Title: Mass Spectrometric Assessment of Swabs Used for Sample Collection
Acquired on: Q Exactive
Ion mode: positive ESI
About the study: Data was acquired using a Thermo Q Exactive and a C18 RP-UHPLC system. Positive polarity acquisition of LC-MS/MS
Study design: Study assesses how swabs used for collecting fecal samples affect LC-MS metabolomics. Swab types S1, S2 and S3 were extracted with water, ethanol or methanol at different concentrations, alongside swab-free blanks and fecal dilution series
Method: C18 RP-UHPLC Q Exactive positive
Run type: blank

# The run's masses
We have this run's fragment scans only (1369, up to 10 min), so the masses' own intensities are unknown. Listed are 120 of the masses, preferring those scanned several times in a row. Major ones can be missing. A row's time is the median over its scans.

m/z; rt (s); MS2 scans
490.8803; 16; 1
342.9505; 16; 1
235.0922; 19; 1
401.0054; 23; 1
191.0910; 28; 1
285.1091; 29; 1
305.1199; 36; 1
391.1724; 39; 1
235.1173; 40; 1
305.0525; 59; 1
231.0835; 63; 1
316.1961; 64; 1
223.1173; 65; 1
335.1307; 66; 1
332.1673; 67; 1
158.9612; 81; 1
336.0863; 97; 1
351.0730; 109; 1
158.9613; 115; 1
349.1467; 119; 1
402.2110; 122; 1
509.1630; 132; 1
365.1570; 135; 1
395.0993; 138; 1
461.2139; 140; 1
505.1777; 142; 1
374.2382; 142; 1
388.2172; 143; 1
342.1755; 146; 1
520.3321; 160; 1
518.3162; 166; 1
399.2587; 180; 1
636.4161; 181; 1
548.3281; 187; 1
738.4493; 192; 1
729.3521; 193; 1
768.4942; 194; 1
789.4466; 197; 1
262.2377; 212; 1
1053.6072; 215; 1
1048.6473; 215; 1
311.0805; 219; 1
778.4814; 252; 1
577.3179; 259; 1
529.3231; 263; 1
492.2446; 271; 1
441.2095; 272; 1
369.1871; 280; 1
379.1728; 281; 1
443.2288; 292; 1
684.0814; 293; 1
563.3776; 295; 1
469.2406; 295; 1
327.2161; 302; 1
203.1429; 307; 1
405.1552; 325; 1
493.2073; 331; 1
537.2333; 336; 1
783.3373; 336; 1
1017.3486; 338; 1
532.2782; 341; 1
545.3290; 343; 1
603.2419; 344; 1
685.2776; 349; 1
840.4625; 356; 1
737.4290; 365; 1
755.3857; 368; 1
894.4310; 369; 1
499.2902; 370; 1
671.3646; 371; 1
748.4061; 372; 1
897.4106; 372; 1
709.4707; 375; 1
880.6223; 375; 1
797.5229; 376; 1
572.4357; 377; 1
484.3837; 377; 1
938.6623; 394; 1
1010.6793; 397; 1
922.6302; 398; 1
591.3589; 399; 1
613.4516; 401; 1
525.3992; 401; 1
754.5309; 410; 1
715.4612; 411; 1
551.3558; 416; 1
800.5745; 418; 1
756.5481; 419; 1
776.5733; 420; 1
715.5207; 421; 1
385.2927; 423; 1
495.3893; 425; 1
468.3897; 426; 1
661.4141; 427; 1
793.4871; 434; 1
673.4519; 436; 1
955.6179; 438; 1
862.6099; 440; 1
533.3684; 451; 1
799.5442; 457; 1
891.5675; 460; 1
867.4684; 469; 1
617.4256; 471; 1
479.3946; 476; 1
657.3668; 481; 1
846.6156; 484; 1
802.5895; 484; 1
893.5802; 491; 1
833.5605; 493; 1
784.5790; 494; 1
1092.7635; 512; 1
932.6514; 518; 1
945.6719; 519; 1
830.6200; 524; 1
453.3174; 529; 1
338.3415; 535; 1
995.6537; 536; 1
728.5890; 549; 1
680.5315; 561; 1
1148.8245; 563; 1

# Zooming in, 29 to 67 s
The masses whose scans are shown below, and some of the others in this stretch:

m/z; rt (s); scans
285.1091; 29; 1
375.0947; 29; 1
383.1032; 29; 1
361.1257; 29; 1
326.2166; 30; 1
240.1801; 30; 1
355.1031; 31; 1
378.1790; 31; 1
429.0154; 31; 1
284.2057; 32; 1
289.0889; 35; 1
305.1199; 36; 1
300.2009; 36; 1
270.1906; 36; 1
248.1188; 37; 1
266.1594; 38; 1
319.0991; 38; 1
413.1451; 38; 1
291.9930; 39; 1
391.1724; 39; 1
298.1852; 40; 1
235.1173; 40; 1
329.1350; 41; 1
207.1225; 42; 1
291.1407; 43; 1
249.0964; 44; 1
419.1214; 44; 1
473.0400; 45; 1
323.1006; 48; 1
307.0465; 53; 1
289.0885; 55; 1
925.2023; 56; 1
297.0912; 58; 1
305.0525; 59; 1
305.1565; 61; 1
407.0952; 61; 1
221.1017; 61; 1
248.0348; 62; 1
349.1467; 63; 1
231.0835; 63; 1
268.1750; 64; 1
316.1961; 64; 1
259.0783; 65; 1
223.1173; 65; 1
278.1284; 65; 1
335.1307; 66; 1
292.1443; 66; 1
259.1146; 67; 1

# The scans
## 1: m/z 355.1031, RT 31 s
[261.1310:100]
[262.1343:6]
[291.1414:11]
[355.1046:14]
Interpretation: Ion C11H24NaO9S+, likely [M+Na]+ of C11H24O9S; structure open.
Fragment ions: 355.1046 = C11H24NaO9S+ (precursor); 291.1414 = C11H24NaO7+ (loss of O2S); 261.1310 = C10H22NaO6+ (loss of CH2O3S)
Ranked candidates for C11H24O9S [M+Na]+: O=S(O)OCOCCOCCOCCOCCOCCO (in silico): 14%; none of these: 86%

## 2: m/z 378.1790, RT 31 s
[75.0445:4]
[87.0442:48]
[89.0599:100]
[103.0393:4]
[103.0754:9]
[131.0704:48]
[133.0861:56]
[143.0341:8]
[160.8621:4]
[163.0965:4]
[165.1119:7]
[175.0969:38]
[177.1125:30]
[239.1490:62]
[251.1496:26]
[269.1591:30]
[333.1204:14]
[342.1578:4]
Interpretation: Losses from the precursor: C2H7N to 333.1204. Small ions: 89.0599 C4H9O2+, 87.0442 C4H7O2+. Possible markers: 89.0599 (polyethylene glycol unit).

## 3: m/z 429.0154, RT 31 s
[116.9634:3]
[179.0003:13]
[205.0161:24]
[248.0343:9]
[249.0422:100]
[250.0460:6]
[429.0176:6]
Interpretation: Tentative formulas, best first: C14H13N4O8S2+, score 0.12.

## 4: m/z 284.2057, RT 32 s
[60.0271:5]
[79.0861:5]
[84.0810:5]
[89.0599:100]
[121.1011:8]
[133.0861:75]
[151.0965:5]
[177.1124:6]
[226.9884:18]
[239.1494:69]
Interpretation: [M+NH4]+ of C12H26O6; best candidate, uncertain: 3,6,9,12,15-Pentaoxaheptadecan-1-ol, CCOCCOCCOCCOCCOCCO. Class: Organooxygen compounds.
Fragment ions: 239.1494 = C10H23O6+ (loss of C2H7N); 151.0965 = C6H15O4+ (loss of C6H15NO2); 121.1011 = C9H13+; 89.0599 = C4H9O2+
Ranked candidates for C12H26O6 [M+NH4]+: 3,6,9,12,15-Pentaoxaheptadecan-1-ol, CCOCCOCCOCCOCCOCCO: 53%; none of these: 47%

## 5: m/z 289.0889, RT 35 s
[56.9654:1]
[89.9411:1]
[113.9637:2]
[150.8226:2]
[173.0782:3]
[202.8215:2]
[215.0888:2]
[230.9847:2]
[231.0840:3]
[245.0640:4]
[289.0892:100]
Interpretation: Tentative composition C10H18NaO8+.
Fragment ions: 289.0892 = C10H18NaO8+ (precursor); 245.0640 = C8H14NaO7+ (loss of C2H4O); 231.0840 = C8H16NaO6+ (loss of C2H2O2); 215.0888 = C8H16NaO5+ (loss of C2H2O3); 173.0782 = C6H14NaO4+ (loss of C4H4O4)

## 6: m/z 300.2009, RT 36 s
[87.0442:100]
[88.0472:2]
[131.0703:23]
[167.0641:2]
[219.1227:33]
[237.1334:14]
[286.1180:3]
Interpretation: [M+NH4]+ of C12H26O7; a weak lead is Hexaethylene glycol, OCCOCCOCCOCCOCCOCCO or something close to it.
Fragment ions: 237.1334 = C10H21O6+; 219.1227 = C10H19O5+; 131.0703 = C6H11O3+; 87.0442 = C4H7O2+
Ranked candidates for C12H26O7 [M+NH4]+: Hexaethylene glycol, OCCOCCOCCOCCOCCOCCO: 30%; none of these: 70%

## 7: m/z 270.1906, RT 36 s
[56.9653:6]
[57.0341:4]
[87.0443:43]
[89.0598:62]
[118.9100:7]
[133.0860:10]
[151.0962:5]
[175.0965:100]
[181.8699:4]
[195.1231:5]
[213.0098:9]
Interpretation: Tentative composition C11H28NO6+.
Fragment ions: 195.1231 = C8H19O5+ (loss of C3H9NO); 175.0965 = C8H15O4+; 151.0962 = C6H15O4+ (loss of C5H13NO2); 89.0598 = C4H9O2+; 87.0443 = C4H7O2+; 57.0341 = C3H5O+

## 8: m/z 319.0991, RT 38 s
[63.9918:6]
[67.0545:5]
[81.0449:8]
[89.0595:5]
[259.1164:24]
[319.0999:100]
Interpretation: Small ions: 89.0595 C4H9O2+, 81.0449 C4H5N2+, 67.0545 C5H7+. Possible markers: 89.0595 (polyethylene glycol unit).

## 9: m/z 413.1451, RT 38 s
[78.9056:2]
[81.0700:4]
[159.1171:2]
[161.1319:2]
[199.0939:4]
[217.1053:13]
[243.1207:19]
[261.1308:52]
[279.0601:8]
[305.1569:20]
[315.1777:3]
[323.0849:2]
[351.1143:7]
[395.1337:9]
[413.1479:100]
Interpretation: Losses from the precursor: H2O to 395.1337. Tentative formulas, best first: C19H24F2N2O4P+, score 0.61. The first would be C19H23F2N2O4P as [M+H]+. If C19H24F2N2O4P+: fragment formulas: 395.1337 C19H22F2N2O3P+, 199.0939 C11H13F2O+, 81.0700 C6H9+.

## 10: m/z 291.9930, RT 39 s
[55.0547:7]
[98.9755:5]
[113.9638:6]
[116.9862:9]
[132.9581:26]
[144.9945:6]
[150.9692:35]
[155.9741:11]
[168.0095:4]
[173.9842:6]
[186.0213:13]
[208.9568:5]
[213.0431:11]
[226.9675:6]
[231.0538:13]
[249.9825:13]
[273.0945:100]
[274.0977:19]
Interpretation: Likely iron adduct ion: FeC14H8N2O2+.

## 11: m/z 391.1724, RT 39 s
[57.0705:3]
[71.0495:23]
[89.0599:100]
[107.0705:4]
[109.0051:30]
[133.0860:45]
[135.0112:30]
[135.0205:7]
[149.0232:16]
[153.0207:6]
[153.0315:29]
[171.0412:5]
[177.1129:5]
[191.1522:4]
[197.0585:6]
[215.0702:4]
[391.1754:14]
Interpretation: Small ions: 89.0599 C4H9O2+, 71.0495 C4H7O+. Possible markers: 89.0599 (polyethylene glycol unit).

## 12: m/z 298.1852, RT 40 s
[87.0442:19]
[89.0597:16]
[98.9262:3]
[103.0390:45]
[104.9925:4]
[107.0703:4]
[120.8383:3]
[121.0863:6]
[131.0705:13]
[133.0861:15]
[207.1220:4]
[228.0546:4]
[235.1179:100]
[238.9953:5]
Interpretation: Ion C12H28NO7+, likely [M+NH4]+ of C12H24O7; structure open.
Fragment ions: 235.1179 = C10H19O6+; 207.1220 = C9H19O5+ (loss of C3H9NO2); 131.0705 = C6H11O3+; 121.0863 = C5H13O3+ (loss of C7H15NO4); 107.0703 = C4H11O3+ (loss of C8H17NO4); 103.0390 = C4H7O3+; 89.0597 = C4H9O2+; 87.0442 = C4H7O2+

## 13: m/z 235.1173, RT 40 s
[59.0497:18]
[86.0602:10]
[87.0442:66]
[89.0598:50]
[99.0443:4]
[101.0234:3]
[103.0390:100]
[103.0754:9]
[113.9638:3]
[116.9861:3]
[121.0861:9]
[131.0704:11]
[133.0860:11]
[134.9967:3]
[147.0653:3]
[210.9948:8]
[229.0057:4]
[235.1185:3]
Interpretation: Ion C10H19O6+, likely [M+H]+ of C10H18O6; structure open.
Fragment ions: 235.1185 = C10H19O6+ (precursor); 131.0704 = C6H11O3+ (loss of C4H8O3); 121.0861 = C5H13O3+ (loss of C5H6O3); 103.0754 = C5H11O2+ (loss of C5H8O4); 103.0390 = C4H7O3+ (loss of C6H12O3); 89.0598 = C4H9O2+ (loss of C6H10O4); 87.0442 = C4H7O2+ (loss of C6H12O4); 59.0497 = C3H7O+ (loss of C7H12O5)
Ranked candidates: O=C1COCCOCCOCCOCCO1 as [M+H]+ (in silico): 12%; O=C(CO)OCCOCCOCCOCCO as [M+H-H2O]+: 5%; none of these: 83%

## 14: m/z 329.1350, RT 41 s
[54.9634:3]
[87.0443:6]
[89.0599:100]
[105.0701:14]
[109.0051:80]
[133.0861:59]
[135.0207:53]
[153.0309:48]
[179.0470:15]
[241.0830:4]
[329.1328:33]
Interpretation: Tentative composition C14H21N2O7+. This scan alone may not settle the call.

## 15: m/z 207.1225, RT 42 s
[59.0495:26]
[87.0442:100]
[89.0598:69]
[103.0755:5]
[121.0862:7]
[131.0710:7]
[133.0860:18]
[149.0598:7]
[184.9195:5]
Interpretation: [M+H]+ of C9H18O5; a weak lead is methyl 3-[2-(2-methoxyethoxy)ethoxy]propanoate, COCCOCCOCCC(=O)OC or something close to it.
Fragment ions: 131.0710 = C6H11O3+ (loss of C3H8O2); 121.0862 = C5H13O3+ (loss of C4H6O2); 103.0755 = C5H11O2+ (loss of C4H8O3); 89.0598 = C4H9O2+ (loss of C5H10O3); 87.0442 = C4H7O2+ (loss of C5H12O3); 59.0495 = C3H7O+ (loss of C6H12O4)
Ranked candidates for C9H18O5 [M+H]+: methyl 3-[2-(2-methoxyethoxy)ethoxy]propanoate, COCCOCCOCCC(=O)OC: 46%; none of these: 54%

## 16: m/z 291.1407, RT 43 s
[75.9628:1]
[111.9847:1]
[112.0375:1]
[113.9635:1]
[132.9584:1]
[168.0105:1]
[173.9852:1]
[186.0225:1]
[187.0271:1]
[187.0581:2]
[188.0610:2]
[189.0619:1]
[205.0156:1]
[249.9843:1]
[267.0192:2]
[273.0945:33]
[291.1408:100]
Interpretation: Composition C11H24NaO7+; not identified further. This ion alone may not settle the call.

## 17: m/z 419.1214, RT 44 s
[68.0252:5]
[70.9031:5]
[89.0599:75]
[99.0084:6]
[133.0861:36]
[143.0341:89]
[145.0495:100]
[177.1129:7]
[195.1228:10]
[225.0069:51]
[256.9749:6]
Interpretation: Ion C14H27O12S+, likely [M+H]+ of C14H26O12S; structure open. This scan alone may not settle the call.
Fragment ions: 225.0069 = C6H9O7S+ (loss of C8H18O5); 195.1228 = C8H19O5+; 145.0495 = C6H9O4+; 143.0341 = C6H7O4+; 99.0084 = C4H3O3+; 89.0599 = C4H9O2+

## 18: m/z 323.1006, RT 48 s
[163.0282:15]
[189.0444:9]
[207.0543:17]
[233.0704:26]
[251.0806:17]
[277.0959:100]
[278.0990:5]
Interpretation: Reads as metal adduct ion.

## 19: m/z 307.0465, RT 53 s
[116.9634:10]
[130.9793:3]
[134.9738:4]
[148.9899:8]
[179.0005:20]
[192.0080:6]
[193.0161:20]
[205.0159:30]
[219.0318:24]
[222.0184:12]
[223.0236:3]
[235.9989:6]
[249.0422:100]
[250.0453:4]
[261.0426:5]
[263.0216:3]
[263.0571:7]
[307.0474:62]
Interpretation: Tentative formulas, best first: C11H15O8S+, score 0.12.

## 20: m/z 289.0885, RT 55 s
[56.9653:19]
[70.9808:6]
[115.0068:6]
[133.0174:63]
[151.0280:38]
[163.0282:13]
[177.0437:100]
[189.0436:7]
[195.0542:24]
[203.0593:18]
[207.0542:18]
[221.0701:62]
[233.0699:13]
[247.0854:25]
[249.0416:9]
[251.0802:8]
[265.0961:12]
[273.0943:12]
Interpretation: Likely calcium adduct ion: CaC10H21N2O3S+.

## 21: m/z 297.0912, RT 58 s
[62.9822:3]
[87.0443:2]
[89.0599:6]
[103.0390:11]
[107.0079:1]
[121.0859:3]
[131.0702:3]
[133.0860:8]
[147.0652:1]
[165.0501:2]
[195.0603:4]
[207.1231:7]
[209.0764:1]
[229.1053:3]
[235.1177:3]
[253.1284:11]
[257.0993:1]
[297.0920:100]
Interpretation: Losses from the precursor: C5H8O4 to 165.0501. Small ions: 103.0390 C4H7O3+, 89.0599 C4H9O2+, 87.0443 C4H7O2+. Possible markers: 89.0599 (polyethylene glycol unit).

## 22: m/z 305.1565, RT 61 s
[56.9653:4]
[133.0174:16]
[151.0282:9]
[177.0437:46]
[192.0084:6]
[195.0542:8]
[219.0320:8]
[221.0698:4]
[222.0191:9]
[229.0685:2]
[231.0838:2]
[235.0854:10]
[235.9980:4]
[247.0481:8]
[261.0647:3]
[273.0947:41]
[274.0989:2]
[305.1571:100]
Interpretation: Tentative composition C12H26NaO7+. This ion alone may not settle the call.

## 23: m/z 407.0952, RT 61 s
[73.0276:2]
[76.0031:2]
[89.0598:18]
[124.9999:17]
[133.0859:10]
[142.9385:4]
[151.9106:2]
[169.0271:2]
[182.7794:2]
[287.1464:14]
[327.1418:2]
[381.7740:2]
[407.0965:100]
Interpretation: Small ions: 89.0598 C4H9O2+, 73.0276 C3H5O2+. Possible markers: 89.0598 (polyethylene glycol unit).

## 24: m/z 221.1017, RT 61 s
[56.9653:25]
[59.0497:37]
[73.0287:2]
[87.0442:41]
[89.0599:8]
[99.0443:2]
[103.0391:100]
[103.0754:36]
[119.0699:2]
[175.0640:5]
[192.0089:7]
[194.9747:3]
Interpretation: Ion C9H17O6+, likely [M+H]+ of C9H16O6; structure open.
Fragment ions: 103.0754 = C5H11O2+ (loss of C4H6O4); 103.0391 = C4H7O3+ (loss of C5H10O3); 89.0599 = C4H9O2+ (loss of C5H8O4); 87.0442 = C4H7O2+ (loss of C5H10O4); 59.0497 = C3H7O+ (loss of C6H10O5)

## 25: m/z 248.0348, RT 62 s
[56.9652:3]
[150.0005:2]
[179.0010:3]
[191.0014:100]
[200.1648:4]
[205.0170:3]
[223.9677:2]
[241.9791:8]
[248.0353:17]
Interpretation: Tentative formulas, best first: C9H12Cl2N3O+, score 0.11.

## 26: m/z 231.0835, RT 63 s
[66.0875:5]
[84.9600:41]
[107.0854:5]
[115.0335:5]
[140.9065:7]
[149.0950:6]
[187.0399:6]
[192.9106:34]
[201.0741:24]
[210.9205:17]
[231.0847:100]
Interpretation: Losses from the precursor: CH2O to 201.0741. Small ions: 107.0854 C8H11+.

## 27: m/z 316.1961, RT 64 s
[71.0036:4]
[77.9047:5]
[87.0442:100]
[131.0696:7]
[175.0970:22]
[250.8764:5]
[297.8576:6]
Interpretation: Tentative composition C12H30NO8+.
Fragment ions: 131.0696 = C6H11O3+; 87.0442 = C4H7O2+

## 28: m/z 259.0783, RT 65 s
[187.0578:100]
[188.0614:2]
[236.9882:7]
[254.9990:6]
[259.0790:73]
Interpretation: Tentative formulas, best first: C15H15O2S+, score 0.81; C9H16NaO7+, score 0.10.

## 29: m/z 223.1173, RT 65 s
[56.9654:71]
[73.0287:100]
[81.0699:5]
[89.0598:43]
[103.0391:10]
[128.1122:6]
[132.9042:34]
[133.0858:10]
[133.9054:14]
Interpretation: [M+H]+ of C9H18O6; best candidate, uncertain: 2-[2-[2-(2-hydroxyethoxy)ethoxy]ethoxy]ethyl formate, O=COCCOCCOCCOCCO.
Fragment ions: 103.0391 = C4H7O3+ (loss of C5H12O3); 89.0598 = C4H9O2+ (loss of C5H10O4); 81.0699 = C6H9+; 73.0287 = C3H5O2+ (loss of C6H14O4)
Ranked candidates for C9H18O6 [M+H]+: 2-[2-[2-(2-hydroxyethoxy)ethoxy]ethoxy]ethyl formate, O=COCCOCCOCCOCCO: 60%; none of these: 40%

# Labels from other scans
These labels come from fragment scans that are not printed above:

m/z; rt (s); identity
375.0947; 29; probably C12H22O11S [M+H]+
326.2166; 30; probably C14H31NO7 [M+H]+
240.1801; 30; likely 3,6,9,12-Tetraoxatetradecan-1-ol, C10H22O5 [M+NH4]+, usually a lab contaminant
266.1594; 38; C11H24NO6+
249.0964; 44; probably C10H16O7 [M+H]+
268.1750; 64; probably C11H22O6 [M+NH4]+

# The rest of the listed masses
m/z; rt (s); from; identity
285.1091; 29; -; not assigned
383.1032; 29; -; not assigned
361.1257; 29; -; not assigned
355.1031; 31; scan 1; probably C11H24O9S [M+Na]+
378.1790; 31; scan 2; not assigned
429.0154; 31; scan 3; not assigned
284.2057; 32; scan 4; tentatively 3,6,9,12,15-Pentaoxaheptadecan-1-ol, C12H26O6 [M+NH4]+, usually a lab contaminant
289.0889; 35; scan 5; tentatively C10H18NaO8+
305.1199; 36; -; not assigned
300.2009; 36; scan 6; tentatively Hexaethylene glycol or an isomer, C12H26O7 [M+NH4]+, usually a lab contaminant
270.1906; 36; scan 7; tentatively C11H28NO6+
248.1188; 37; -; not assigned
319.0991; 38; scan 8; not assigned
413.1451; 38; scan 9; not assigned
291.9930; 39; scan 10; probably an iron adduct ion
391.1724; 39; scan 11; not assigned
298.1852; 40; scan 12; probably C12H24O7 [M+NH4]+
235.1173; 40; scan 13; probably C10H18O6 [M+H]+
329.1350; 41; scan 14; tentatively C14H21N2O7+
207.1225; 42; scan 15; tentatively methyl 3-[2-(2-methoxyethoxy)ethoxy]propanoate or an isomer, C9H18O5 [M+H]+, usually a lab contaminant
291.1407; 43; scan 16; probably C11H24NaO7+
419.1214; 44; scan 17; probably C14H26O12S [M+H]+
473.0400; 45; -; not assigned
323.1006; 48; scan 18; probably a metal adduct ion
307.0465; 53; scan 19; not assigned
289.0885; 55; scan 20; probably a calcium adduct ion
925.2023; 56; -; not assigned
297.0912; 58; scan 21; not assigned
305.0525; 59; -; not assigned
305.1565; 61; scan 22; tentatively C12H26NaO7+
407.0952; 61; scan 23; not assigned
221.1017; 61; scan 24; probably C9H16O6 [M+H]+
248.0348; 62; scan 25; not assigned
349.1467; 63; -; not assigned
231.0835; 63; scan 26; not assigned
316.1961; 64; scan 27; tentatively C12H30NO8+
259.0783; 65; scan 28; not assigned
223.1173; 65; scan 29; tentatively 2-[2-[2-(2-hydroxyethoxy)ethoxy]ethoxy]ethyl formate, C9H18O6 [M+H]+, usually a lab contaminant
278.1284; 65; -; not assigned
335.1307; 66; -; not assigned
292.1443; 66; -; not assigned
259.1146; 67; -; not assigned